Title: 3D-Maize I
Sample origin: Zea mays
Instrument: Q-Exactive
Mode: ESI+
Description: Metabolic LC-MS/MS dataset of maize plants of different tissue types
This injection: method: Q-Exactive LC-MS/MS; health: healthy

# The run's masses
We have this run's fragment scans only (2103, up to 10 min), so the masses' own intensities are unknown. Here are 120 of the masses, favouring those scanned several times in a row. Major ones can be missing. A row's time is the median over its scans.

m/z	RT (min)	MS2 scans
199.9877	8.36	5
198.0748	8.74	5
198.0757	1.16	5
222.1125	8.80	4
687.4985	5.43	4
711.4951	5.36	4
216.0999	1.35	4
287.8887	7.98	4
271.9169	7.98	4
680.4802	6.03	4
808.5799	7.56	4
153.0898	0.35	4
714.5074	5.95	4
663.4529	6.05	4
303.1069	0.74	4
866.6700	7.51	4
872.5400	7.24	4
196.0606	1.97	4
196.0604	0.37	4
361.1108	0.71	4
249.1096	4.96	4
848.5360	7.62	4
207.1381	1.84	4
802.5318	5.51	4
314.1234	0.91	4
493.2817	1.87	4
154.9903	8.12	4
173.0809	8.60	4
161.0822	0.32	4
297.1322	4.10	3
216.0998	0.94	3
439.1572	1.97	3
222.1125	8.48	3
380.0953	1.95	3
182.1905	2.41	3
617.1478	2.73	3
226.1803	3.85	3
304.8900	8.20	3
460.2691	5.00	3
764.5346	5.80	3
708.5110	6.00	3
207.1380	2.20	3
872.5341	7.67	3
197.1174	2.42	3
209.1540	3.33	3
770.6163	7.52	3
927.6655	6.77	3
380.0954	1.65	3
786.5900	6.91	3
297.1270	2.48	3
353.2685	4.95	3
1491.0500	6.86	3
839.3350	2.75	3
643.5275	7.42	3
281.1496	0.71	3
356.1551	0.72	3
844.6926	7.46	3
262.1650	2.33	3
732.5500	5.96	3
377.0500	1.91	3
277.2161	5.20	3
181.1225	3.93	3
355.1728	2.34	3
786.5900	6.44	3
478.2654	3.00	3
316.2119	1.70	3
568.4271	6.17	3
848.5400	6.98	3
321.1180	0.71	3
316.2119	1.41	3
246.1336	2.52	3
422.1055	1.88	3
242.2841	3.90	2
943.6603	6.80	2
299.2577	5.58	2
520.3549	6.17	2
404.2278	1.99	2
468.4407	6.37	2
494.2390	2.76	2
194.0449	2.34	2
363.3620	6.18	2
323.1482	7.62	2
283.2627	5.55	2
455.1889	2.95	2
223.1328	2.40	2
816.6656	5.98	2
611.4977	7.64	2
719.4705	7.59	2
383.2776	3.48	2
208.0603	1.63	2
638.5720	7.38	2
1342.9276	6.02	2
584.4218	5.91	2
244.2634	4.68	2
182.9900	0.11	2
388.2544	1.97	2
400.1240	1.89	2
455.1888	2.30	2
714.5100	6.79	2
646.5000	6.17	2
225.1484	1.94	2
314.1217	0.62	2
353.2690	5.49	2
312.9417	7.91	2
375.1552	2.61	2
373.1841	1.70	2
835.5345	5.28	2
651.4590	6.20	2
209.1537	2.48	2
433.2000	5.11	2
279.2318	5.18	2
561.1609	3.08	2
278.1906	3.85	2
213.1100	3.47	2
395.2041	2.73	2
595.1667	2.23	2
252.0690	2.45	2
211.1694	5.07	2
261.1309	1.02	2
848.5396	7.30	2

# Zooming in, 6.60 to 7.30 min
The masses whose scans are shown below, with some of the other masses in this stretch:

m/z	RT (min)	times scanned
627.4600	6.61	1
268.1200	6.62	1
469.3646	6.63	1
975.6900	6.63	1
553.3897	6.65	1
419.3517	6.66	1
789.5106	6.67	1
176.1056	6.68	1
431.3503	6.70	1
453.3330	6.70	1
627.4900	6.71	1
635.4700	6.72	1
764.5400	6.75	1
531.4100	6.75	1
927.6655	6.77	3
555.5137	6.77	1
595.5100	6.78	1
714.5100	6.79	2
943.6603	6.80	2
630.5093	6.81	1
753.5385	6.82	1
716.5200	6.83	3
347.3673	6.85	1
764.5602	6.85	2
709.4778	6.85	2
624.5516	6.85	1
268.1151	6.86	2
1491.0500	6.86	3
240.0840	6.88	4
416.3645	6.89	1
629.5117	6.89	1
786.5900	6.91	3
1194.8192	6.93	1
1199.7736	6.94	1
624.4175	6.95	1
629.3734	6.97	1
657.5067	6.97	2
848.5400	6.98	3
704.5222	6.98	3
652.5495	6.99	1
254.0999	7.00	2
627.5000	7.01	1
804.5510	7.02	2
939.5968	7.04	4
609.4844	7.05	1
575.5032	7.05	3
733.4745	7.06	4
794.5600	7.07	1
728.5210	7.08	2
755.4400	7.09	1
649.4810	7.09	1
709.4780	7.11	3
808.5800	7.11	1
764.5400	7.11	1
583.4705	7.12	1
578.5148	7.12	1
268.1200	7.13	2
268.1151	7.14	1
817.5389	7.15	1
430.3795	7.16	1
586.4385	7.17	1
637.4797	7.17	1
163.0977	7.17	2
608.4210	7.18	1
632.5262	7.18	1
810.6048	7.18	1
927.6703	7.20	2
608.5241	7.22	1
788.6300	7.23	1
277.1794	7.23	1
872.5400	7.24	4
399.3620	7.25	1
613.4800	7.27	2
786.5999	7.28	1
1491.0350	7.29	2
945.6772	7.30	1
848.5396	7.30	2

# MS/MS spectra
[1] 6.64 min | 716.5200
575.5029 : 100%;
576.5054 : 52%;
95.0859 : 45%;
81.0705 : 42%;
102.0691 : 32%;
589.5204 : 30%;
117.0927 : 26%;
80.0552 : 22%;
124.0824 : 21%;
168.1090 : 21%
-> Tentative composition C39H75NO8P+.

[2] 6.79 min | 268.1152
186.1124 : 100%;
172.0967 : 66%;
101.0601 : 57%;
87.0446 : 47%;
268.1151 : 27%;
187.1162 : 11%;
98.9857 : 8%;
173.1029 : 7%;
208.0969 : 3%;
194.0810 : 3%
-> C11H19NNaO5+; most likely C11H19NO5 as [M+Na]+. No structure assigned. Another ion of the same compound would help confirm this.
Annotated peaks: 87.0446: C4H7O2+ | 101.0601: C5H9O2+ | 172.0967: C8H14NO3+ (loss of C3H5NaO2) | 186.1124: C9H16NO3+ (loss of C2H3NaO2) | 268.1151: C11H19NNaO5+ precursor

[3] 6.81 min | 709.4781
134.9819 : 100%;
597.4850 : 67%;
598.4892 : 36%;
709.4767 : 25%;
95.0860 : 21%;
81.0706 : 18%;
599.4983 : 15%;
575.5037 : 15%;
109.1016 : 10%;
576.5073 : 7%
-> C38H71NaO8P+; most likely C38H71O8P as [M+Na]+. No structure assigned.
Chance of each structure for C38H71O8P [M+Na]+: CCCCCC=CCC=CCCCCCCCC(=O)OC(COC(=O)CCCCCCCCCCCCCCC)COP(=O)(O)OC: 21% | CCCC=CCC=CCCCCCCCC(=O)OC(COC(=O)CCCCCCCCCCCCCCCCC)COP(=O)(O)OC: 4% | CCCCCC=CCC=CCCCCCCCCCC(=O)OC(COC(=O)CCCCCCCCCCCCC)COP(=O)(O)OC: 3% | CCCCCCC=CCC=CCCCCCCCC(=O)OC(COC(=O)CCCCCCCCCCCCCC)COP(=O)(O)OC: 3% | other: 69%
Annotated peaks: 81.0706: C6H9+ | 95.0860: C7H11+ | 109.1016: C8H13+ | 134.9819: CH5NaO4P+ | 709.4767: C38H71NaO8P+ precursor

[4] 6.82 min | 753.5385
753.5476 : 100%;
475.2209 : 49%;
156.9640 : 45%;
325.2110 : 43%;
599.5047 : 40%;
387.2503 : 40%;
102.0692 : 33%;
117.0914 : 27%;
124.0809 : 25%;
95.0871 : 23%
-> Low-mass fragments fit 117.0914 C6H13O2+.

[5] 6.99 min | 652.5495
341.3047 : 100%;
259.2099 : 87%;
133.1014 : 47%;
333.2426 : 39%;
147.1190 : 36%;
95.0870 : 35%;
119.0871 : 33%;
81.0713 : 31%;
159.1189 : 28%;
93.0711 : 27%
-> Tentative composition C39H74NO6+. Another ion of the same compound would help confirm this.

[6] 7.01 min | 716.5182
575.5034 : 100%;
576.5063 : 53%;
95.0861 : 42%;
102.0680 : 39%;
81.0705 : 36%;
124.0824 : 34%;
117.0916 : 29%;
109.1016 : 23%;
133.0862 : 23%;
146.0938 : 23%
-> Low-mass fragments fit 133.0862 C6H13O3+, 117.0916 C6H13O2+, 109.1016 C8H13+, 95.0861 C7H11+, 81.0705 C6H9+. Possible markers: 133.0862 (polyethylene glycol unit).

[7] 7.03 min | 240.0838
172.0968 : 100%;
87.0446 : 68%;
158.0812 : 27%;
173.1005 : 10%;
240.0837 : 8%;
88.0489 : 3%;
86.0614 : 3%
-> C9H15NNaO5+; most likely C9H15NO5 as [M+Na]+. No structure assigned. Another ion of the same compound would help confirm this.
Annotated peaks: 87.0446: C4H7O2+ | 158.0812: C7H12NO3+ (loss of C2H3NaO2) | 172.0968: C8H14NO3+ (loss of CHNaO2) | 240.0837: C9H15NNaO5+ precursor

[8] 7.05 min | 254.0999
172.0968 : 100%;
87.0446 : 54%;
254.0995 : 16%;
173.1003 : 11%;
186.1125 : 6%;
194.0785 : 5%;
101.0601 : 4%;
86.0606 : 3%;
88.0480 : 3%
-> [M+Na]+ of C10H17NO5; best candidate, uncertain: 2-[acetyl(2-acetyloxyethyl)amino]ethyl acetate, CC(=O)OCCN(CCOC(C)=O)C(C)=O.
Chance of each structure for C10H17NO5 [M+Na]+: 2-[acetyl(2-acetyloxyethyl)amino]ethyl acetate, CC(=O)OCCN(CCOC(C)=O)C(C)=O: 65% | other: 35%
Annotated peaks: 87.0446: C4H7O2+ | 101.0601: C5H9O2+ | 172.0968: C8H14NO3+ (loss of C2H3NaO2) | 186.1125: C9H16NO3+ (loss of CHNaO2) | 254.0995: C10H17NNaO5+ precursor

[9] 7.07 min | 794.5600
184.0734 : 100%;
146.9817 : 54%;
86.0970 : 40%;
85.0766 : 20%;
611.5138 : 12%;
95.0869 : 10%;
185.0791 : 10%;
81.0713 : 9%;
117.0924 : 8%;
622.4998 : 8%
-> Low-mass fragments fit 86.0970 C5H12N+, 85.0766 C4H9N2+.

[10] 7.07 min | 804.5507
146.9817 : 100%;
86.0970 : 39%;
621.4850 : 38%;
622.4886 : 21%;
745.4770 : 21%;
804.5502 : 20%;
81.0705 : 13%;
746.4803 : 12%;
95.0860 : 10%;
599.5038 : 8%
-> A weak lead: PC 36:4, C44H80NO8P, [M+Na]+.
Annotated peaks: 81.0705: C6H9+ | 86.0970: C5H12N+ | 95.0860: C7H11+ | 146.9817: C2H5NaO4P+ | 804.5502: C44H80NNaO8P+ precursor

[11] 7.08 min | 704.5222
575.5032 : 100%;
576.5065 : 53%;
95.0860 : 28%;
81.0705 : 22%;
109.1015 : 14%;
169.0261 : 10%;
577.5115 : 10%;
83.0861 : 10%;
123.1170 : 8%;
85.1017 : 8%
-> Ion formula C38H75NO8P+; adduct and structure open.
Annotated peaks: 81.0705: C6H9+ | 83.0861: C6H11+ | 85.1017: C6H13+ | 95.0860: C7H11+ | 109.1015: C8H13+ | 123.1170: C9H15+ | 169.0261: C4H10O5P+

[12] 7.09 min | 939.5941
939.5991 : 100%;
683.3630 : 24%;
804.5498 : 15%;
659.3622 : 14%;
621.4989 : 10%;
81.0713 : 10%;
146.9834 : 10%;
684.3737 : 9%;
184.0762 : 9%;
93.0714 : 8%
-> No confident match or formula.

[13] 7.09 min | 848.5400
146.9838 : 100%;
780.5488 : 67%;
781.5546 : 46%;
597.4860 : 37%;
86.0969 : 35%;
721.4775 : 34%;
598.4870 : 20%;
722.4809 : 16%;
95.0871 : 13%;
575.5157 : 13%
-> Tentative composition C45H80NNaO10P+. Another ion of the same compound would help confirm this.
Annotated peaks: 86.0969: C5H12N+ | 146.9838: C4H4O4P+ | 598.4870: C38H64NO4+

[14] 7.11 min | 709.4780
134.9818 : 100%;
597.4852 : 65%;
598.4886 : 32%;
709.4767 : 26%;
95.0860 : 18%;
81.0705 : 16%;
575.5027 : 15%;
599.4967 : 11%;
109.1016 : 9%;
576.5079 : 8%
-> C38H71NaO8P+; most likely C38H71O8P as [M+Na]+. No structure assigned.
Chance of each structure for C38H71O8P [M+Na]+: CCCCCC=CCC=CCCCCCCCC(=O)OC(COC(=O)CCCCCCCCCCCCCCC)COP(=O)(O)OC: 21% | CCCC=CCC=CCCCCCCCC(=O)OC(COC(=O)CCCCCCCCCCCCCCCCC)COP(=O)(O)OC: 4% | CCCCCC=CCC=CCCCCCCCCCC(=O)OC(COC(=O)CCCCCCCCCCCCC)COP(=O)(O)OC: 3% | CCCCCCC=CCC=CCCCCCCCC(=O)OC(COC(=O)CCCCCCCCCCCCCC)COP(=O)(O)OC: 3% | other: 69%
Annotated peaks: 81.0705: C6H9+ | 95.0860: C7H11+ | 109.1016: C8H13+ | 134.9818: CH5NaO4P+ | 575.5027: C35H68NaO4+ | 709.4767: C38H71NaO8P+ precursor

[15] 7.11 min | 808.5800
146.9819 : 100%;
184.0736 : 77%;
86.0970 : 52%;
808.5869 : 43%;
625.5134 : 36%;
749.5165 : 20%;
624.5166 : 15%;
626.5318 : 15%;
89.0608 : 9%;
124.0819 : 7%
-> Tentative composition C44H84NNaO8P+.
Annotated peaks: 86.0970: C5H12N+ | 146.9819: C2H5NaO4P+ | 808.5869: C44H84NNaO8P+ precursor

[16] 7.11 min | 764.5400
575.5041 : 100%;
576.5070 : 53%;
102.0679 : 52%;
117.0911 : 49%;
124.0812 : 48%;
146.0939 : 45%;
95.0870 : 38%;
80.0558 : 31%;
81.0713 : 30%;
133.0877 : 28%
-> Tentative composition C40H79NO10P+.
Annotated peaks: 117.0911: C6H13O2+ | 575.5041: C37H67O4+

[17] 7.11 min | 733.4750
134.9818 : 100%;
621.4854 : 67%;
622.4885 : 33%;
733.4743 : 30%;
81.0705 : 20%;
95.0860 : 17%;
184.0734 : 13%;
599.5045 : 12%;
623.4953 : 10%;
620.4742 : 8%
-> Tentatively CCCCCC=CCC=CCCCCCCCC(=O)OCC(COP(=O)(O)OC)OC(=O)CCCCCCCC=CCC=CCCCCC or a related isomer (C40H71O8P, [M+Na]+). This scan alone may not settle the call.
Annotated peaks: 81.0705: C6H9+ | 95.0860: C7H11+ | 134.9818: CH5NaO4P+ | 733.4743: C40H71NaO8P+ precursor

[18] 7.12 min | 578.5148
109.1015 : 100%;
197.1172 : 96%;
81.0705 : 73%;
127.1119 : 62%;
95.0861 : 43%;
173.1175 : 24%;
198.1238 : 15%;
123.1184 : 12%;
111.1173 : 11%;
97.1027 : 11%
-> Candidate ion formulas, none certain: C36H68NO4+ 0.84. If C36H68NO4+: peaks explained: 197.1172 C11H17O3+, 173.1175 C9H17O3+, 127.1119 C8H15O+, 111.1173 C8H15+, 109.1015 C8H13+, 95.0861 C7H11+, 81.0705 C6H9+.

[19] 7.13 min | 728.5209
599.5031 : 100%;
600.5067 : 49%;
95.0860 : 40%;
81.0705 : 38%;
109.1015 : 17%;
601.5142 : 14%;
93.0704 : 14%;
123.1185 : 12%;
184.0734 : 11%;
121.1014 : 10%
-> Tentative composition C40H75NO8P+.
Annotated peaks: 81.0705: C6H9+ | 93.0704: C7H9+ | 95.0860: C7H11+ | 109.1015: C8H13+ | 121.1014: C9H13+ | 184.0734: C5H15NO4P+

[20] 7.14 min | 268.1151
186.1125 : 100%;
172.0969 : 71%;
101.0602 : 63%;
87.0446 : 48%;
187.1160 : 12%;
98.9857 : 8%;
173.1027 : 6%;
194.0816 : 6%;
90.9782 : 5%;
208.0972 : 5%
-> C11H19NNaO5+; most likely C11H19NO5 as [M+Na]+. No structure assigned. Another ion of the same compound would help confirm this.
Annotated peaks: 87.0446: C4H7O2+ | 101.0602: C5H9O2+ | 172.0969: C8H14NO3+ (loss of C3H5NaO2) | 186.1125: C9H16NO3+ (loss of C2H3NaO2) | 194.0816: C10H12NO3+ | 208.0972: C11H14NO3+

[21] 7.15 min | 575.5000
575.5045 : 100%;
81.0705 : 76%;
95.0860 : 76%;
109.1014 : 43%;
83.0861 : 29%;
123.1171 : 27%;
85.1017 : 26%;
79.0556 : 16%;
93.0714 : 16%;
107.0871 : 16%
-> Low-mass fragments fit 123.1171 C9H15+, 109.1014 C8H13+, 95.0860 C7H11+, 85.1017 C6H13+, 83.0861 C6H11+, 81.0705 C6H9+. Candidate ion formulas, none certain: C32H67N2O6+ 0.25.

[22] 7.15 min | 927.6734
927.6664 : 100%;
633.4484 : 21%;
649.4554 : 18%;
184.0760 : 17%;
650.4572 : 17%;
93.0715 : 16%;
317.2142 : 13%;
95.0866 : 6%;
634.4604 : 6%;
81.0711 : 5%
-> No confident match or formula.

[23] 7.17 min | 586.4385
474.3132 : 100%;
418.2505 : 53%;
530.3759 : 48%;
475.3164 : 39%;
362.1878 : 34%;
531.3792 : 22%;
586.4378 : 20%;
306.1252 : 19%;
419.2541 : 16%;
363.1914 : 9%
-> C36H61NO3P+; most likely C36H60NO3P as [M+H]+. No structure assigned. Likely class: Benzene and substituted derivatives.
Chance of each structure for C36H60NO3P [M+H]+: CCCCN(CCCC)P(=O)(Oc1ccc(C(C)(C)C)cc1C(C)(C)C)Oc1ccc(C(C)(C)C)cc1C(C)(C)C (in silico): 11% | CC(C)(C)c1cc(C(C)(C)C)c(OP(N)(=O)Oc2c(C(C)(C)C)cc(C(C)(C)C)cc2C(C)(C)C)c(C(C)(C)C)c1 (in silico): 3% | other: 86%
Annotated peaks: 418.2505: C24H37NO3P+ | 474.3132: C28H45NO3P+ | 530.3759: C32H53NO3P+ (loss of C4H8) | 586.4378: C36H61NO3P+ precursor

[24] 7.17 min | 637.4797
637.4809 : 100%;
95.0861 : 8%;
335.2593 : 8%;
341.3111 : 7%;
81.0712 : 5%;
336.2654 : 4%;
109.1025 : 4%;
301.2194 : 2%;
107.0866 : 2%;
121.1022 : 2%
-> C39H66NaO5+; most likely C39H66O5 as [M+Na]+. No structure assigned. This scan alone may not settle the call.
Annotated peaks: 81.0712: C6H9+ | 95.0861: C7H11+ | 107.0866: C8H11+ | 109.1025: C8H13+ | 121.1022: C9H13+ | 335.2593: C21H35O3+ | 637.4809: C39H66NaO5+ precursor

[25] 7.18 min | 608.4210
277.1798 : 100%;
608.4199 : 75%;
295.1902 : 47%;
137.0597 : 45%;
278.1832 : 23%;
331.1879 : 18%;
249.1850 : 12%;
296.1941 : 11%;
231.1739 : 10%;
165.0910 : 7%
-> Appears at about the same time as scan 23, and together they fit one molecule, C36H60NO3P, as [M+H]+ there and [M+Na]+ here. So this ion is probably C36H60NNaO3P+.

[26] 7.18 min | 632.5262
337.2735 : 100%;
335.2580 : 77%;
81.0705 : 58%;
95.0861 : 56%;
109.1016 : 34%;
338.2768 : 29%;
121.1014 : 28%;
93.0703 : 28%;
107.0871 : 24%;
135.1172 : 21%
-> Comes out with scan 24, and together they fit one molecule, C39H66O5, as [M+Na]+ there and [M+NH4]+ here. That would make the ion C39H70NO5+.
Annotated peaks: 81.0705: C6H9+ | 93.0703: C7H9+ | 95.0861: C7H11+ | 109.1016: C8H13+ | 121.1014: C9H13+ | 135.1172: C10H15+ | 335.2580: C21H35O3+

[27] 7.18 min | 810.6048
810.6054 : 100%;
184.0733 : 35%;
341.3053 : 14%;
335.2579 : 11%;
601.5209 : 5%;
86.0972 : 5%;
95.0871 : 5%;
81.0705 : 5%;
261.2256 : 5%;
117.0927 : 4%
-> C46H85NO8P+; most likely C46H84NO8P as [M+H]+. No structure assigned. This scan alone may not settle the call.
Annotated peaks: 81.0705: C6H9+ | 86.0972: C5H12N+ | 184.0733: C5H15NO4P+ | 341.3053: C21H41O3+ | 601.5209: C39H69O4+ | 810.6054: C46H85NO8P+ precursor

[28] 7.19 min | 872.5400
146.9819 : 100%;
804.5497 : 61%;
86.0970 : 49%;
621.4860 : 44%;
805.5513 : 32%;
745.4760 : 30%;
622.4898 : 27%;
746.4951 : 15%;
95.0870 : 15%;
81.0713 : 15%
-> Low-mass fragments fit 86.0970 C5H12N+. Possible markers: 86.0970 (leucine or isoleucine immonium).

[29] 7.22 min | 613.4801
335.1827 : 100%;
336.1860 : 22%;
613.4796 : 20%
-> Tentative composition C37H66NaO5+. Another ion of the same compound would help confirm this.

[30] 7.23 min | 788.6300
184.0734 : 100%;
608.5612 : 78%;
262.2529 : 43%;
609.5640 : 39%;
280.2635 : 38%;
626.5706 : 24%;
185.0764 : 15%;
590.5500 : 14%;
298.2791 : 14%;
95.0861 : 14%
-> Low-mass fragments fit 95.0861 C7H11+.

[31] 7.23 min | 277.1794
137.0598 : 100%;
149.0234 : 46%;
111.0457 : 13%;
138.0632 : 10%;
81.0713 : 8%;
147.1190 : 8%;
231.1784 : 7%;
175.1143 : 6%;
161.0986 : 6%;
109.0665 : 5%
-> Tentative composition C17H25O3+. This scan alone may not settle the call.
Chance of each structure for C17H24O3 [M+H]+: cyclandelate, CC1CC(OC(=O)C(O)c2ccccc2)CC(C)(C)C1: 31% | other: 69%
Annotated peaks: 137.0598: C8H9O2+ | 149.0234: C8H5O3+

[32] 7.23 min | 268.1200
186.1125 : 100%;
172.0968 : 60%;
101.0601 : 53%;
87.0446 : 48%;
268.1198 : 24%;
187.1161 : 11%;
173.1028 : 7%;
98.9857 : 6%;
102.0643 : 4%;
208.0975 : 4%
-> Low-mass fragments fit 101.0601 C5H9O2+, 87.0446 C4H7O2+.

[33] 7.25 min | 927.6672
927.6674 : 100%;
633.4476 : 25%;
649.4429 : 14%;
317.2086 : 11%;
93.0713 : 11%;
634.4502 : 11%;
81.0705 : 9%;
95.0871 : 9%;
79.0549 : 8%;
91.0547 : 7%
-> Low-mass fragments fit 91.0547 C7H7+, 81.0705 C6H9+, 79.0549 C6H7+. Possible markers: 91.0547 (benzyl or tropylium).

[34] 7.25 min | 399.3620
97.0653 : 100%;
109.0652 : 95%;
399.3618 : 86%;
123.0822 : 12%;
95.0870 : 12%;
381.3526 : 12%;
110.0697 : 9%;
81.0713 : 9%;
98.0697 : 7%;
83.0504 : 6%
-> Tentative composition C28H47O+. Another ion of the same compound would help confirm this.
Annotated peaks: 83.0504: C5H7O+ | 97.0653: C6H9O+ | 109.0652: C7H9O+ | 381.3526: C28H45+ (loss of H2O) | 399.3618: C28H47O+ precursor

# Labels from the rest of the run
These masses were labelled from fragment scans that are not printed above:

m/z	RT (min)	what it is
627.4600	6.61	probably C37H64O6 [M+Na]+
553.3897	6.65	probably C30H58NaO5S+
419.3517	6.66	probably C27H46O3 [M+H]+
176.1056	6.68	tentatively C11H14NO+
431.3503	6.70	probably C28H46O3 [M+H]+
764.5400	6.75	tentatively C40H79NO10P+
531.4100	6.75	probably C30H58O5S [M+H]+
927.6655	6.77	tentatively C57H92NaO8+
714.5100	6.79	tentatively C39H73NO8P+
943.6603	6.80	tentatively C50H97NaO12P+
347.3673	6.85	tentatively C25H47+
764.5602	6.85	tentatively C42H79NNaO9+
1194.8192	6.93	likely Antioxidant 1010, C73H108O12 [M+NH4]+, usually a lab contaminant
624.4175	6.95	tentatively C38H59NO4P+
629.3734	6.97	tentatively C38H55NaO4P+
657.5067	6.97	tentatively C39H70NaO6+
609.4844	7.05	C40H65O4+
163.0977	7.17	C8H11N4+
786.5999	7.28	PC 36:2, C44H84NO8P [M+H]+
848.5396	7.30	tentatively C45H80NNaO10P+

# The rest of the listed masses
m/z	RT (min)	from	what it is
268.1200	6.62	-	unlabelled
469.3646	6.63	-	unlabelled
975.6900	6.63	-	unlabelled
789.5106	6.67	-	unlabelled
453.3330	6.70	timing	probably [M+Na]+ of the molecule that gives 431.3503 (C28H46O3)
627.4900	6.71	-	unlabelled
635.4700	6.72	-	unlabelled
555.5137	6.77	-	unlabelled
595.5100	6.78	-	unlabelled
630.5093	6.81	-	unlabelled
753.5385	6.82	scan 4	unlabelled
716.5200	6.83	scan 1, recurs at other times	tentatively C39H75NO8P+ (perhaps background, or a peak's tail)
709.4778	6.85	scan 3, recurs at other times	probably C38H71O8P [M+Na]+ (perhaps background, or a peak's tail)
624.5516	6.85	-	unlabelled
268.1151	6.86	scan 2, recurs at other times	probably C11H19NO5 [M+Na]+ (perhaps background, or a peak's tail)
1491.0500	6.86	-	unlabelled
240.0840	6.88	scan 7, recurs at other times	probably C9H15NO5 [M+Na]+ (perhaps background, or a peak's tail)
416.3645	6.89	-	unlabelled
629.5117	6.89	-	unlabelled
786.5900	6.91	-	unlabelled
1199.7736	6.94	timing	probably [M+Na]+ of the molecule that gives 1194.8192 (likely Antioxidant 1010), usually a lab contaminant
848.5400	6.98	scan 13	tentatively C45H80NNaO10P+
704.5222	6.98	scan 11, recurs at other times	C38H75NO8P+ (perhaps background, or a peak's tail)
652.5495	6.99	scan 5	tentatively C39H74NO6+
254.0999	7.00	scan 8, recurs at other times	tentatively 2-[acetyl(2-acetyloxyethyl)amino]ethyl acetate, C10H17NO5 [M+Na]+, usually a lab contaminant (perhaps background, or a peak's tail)
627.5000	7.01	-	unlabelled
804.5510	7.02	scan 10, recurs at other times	tentatively PC 36:4, C44H80NO8P [M+Na]+ (perhaps background, or a peak's tail)
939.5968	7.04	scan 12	unlabelled
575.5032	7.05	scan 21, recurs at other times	unlabelled (perhaps background, or a peak's tail)
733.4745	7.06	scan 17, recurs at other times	tentatively CCCCCC=CCC=CCCCCCCCC(=O)OCC(COP(=O)(O)OC)OC(=O)CCCCCCCC=CCC=CCCCCC or an isomer, C40H71O8P [M+Na]+ (perhaps background, or a peak's tail)
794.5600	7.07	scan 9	unlabelled
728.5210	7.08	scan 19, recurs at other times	tentatively C40H75NO8P+ (perhaps background, or a peak's tail)
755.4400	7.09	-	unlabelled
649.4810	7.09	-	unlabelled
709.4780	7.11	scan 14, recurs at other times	probably C38H71O8P [M+Na]+ (perhaps background, or a peak's tail)
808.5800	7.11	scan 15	tentatively C44H84NNaO8P+
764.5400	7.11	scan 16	tentatively C40H79NO10P+
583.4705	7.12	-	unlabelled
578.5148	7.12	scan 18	unlabelled
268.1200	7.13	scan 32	unlabelled
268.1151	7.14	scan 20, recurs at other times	probably C11H19NO5 [M+Na]+ (perhaps background, or a peak's tail)
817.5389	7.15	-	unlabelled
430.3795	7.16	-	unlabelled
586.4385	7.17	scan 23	probably C36H60NO3P [M+H]+
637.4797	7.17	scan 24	probably C39H66O5 [M+Na]+
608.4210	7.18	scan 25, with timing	probably [M+Na]+ of the molecule that gives 586.4385 (C36H60NO3P)
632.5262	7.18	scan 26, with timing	probably [M+NH4]+ of the molecule that gives 637.4797 (C39H66O5)
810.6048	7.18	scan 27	probably C46H84NO8P [M+H]+
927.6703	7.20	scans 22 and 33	unlabelled
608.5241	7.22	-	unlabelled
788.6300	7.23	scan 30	unlabelled
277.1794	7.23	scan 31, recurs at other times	tentatively C17H25O3+ (perhaps background, or a peak's tail)
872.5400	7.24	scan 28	unlabelled
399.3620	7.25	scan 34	tentatively C28H47O+
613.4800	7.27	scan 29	tentatively C37H66NaO5+
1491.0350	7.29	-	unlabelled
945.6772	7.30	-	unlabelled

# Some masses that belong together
- At 6.70 min, 2 masses probably come from one molecule, C28H46O3: 431.3503 [M+H]+ and 453.3330 [M+Na]+.
- At 6.93 min, 2 masses probably come from one molecule, likely Antioxidant 1010 (C73H108O12), usually a lab contaminant: 1194.8192 [M+NH4]+ and 1199.7736 [M+Na]+.
- At 7.17 min, 2 masses probably come from one molecule, C36H60NO3P: 586.4385 [M+H]+ and 608.4210 [M+Na]+.
- At 7.17 min, 2 masses probably come from one molecule, C39H66O5: 637.4797 [M+Na]+ and 632.5262 [M+NH4]+.